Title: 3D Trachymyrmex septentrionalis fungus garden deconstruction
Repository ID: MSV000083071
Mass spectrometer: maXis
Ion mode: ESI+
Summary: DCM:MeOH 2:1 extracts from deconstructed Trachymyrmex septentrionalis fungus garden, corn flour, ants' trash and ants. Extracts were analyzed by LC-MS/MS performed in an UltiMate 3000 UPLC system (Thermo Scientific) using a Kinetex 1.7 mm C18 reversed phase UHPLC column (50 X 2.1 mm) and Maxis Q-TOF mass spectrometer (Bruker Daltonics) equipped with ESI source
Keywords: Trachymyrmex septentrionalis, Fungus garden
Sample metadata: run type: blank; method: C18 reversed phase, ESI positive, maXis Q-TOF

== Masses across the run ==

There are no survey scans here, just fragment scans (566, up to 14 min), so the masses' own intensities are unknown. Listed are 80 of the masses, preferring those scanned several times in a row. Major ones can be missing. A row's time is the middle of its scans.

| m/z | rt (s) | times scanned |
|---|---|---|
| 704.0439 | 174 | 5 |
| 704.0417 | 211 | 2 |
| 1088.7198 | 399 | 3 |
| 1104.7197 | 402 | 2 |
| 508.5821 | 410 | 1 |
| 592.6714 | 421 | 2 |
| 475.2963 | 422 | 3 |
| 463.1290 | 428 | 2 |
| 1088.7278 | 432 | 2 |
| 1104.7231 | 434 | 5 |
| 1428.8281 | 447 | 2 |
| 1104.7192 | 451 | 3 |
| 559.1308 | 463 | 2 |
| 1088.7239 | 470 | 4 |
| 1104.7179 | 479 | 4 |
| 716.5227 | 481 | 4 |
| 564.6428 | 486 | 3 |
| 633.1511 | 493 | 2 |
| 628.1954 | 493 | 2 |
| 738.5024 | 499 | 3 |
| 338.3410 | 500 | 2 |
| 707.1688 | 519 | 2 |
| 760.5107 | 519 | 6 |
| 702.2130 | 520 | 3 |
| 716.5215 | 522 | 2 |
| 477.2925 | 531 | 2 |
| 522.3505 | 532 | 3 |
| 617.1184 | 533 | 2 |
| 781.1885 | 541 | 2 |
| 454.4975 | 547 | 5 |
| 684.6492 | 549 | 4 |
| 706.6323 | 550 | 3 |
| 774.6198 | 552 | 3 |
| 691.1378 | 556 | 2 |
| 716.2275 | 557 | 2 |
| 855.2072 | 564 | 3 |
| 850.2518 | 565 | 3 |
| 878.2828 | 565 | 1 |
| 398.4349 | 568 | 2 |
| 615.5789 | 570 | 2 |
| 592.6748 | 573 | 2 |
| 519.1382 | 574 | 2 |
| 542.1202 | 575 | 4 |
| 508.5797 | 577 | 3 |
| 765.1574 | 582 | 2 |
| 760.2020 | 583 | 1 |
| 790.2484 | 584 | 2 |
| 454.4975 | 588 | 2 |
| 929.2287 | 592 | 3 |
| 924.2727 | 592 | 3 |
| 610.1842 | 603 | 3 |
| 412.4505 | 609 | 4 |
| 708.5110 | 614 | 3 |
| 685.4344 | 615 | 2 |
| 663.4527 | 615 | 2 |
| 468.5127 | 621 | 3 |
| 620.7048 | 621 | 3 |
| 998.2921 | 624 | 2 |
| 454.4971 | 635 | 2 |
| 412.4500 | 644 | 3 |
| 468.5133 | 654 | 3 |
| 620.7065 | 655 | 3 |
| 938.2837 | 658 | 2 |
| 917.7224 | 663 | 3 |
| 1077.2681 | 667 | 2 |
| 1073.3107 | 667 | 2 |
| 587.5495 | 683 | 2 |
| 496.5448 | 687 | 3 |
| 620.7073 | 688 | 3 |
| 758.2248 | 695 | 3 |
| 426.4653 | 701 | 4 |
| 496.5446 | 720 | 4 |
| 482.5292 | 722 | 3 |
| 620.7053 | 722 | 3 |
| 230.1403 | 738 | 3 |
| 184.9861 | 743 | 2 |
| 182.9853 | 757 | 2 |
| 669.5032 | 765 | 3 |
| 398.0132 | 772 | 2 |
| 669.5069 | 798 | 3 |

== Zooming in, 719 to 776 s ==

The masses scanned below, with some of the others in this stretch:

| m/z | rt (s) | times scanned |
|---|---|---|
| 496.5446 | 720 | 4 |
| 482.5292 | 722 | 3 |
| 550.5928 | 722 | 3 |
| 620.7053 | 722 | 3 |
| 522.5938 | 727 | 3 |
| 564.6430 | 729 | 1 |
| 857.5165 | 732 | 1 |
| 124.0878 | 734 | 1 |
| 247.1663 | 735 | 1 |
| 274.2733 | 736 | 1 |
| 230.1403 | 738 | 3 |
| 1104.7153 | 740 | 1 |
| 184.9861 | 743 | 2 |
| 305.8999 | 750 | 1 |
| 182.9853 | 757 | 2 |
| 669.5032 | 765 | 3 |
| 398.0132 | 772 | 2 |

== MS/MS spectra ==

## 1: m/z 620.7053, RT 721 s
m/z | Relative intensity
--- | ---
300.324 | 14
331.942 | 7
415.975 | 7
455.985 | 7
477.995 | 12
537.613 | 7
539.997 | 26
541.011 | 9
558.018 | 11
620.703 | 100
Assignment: Likely inorganic or metal-containing ion. A better scan would help confirm this. (p = 0.78)

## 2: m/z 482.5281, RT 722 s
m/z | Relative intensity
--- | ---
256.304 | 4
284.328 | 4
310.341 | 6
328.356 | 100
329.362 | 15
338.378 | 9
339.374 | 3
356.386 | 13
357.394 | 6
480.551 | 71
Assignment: The ion is C32H68NO+. A better scan would help confirm this.

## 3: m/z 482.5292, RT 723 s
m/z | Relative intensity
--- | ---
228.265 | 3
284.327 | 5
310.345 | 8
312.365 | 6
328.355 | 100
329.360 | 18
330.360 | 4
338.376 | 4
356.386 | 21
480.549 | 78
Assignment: The ion is C32H68NO+. A better scan would help confirm this.

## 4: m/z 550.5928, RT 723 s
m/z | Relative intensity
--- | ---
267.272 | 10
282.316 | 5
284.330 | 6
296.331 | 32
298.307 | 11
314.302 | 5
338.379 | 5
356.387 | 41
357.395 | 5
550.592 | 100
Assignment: Ion formula probably C37H76NO+. A better scan would help confirm this.

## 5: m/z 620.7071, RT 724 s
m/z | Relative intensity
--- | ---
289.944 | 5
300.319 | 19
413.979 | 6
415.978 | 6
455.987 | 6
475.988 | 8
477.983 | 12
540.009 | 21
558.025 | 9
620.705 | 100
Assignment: Likely inorganic or metal-containing ion. A better scan would help confirm this. (p = 0.78)

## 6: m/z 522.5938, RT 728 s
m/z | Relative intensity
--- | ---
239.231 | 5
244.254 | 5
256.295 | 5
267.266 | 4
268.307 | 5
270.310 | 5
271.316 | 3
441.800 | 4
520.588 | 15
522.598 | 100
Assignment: Ion formula probably C36H76N+. A better scan would help confirm this.

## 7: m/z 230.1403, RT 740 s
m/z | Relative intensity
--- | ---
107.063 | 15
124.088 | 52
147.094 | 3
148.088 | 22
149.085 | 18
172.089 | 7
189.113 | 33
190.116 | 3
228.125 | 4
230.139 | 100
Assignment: No confident match or formula.

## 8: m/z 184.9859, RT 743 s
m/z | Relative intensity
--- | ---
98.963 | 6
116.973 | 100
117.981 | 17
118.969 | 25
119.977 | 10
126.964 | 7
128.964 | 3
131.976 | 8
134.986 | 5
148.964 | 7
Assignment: Likely inorganic or metal-containing ion. (p = 0.80)

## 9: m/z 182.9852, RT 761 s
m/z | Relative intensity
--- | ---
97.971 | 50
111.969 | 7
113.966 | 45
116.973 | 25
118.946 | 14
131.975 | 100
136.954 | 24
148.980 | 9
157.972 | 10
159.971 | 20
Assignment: Likely inorganic or metal-containing ion. (p = 0.80)

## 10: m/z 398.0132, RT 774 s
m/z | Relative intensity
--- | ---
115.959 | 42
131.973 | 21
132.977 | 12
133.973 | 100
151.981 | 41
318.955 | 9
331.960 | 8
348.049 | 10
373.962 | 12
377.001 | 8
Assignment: Likely inorganic or metal-containing ion. (p = 0.80)

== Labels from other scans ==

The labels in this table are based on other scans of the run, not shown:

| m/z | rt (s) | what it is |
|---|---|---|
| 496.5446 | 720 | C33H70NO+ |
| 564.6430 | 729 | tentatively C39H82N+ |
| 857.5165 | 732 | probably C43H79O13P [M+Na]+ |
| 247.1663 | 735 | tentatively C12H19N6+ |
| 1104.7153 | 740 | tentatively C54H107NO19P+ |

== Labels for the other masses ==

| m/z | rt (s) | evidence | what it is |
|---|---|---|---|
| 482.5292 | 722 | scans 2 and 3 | probably C32H68NO+ |
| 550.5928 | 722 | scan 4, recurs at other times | tentatively C37H76NO+ (perhaps background, or a peak's tail) |
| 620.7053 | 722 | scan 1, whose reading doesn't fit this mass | unlabelled |
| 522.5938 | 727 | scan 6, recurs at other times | tentatively C36H76N+ (perhaps background, or a peak's tail) |
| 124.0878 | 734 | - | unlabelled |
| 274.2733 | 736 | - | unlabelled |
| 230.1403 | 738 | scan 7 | unlabelled |
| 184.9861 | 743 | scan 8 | probably an inorganic or metal-containing ion |
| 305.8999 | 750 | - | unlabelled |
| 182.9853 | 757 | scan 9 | probably an inorganic or metal-containing ion |
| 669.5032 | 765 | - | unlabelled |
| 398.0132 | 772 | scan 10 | probably an inorganic or metal-containing ion |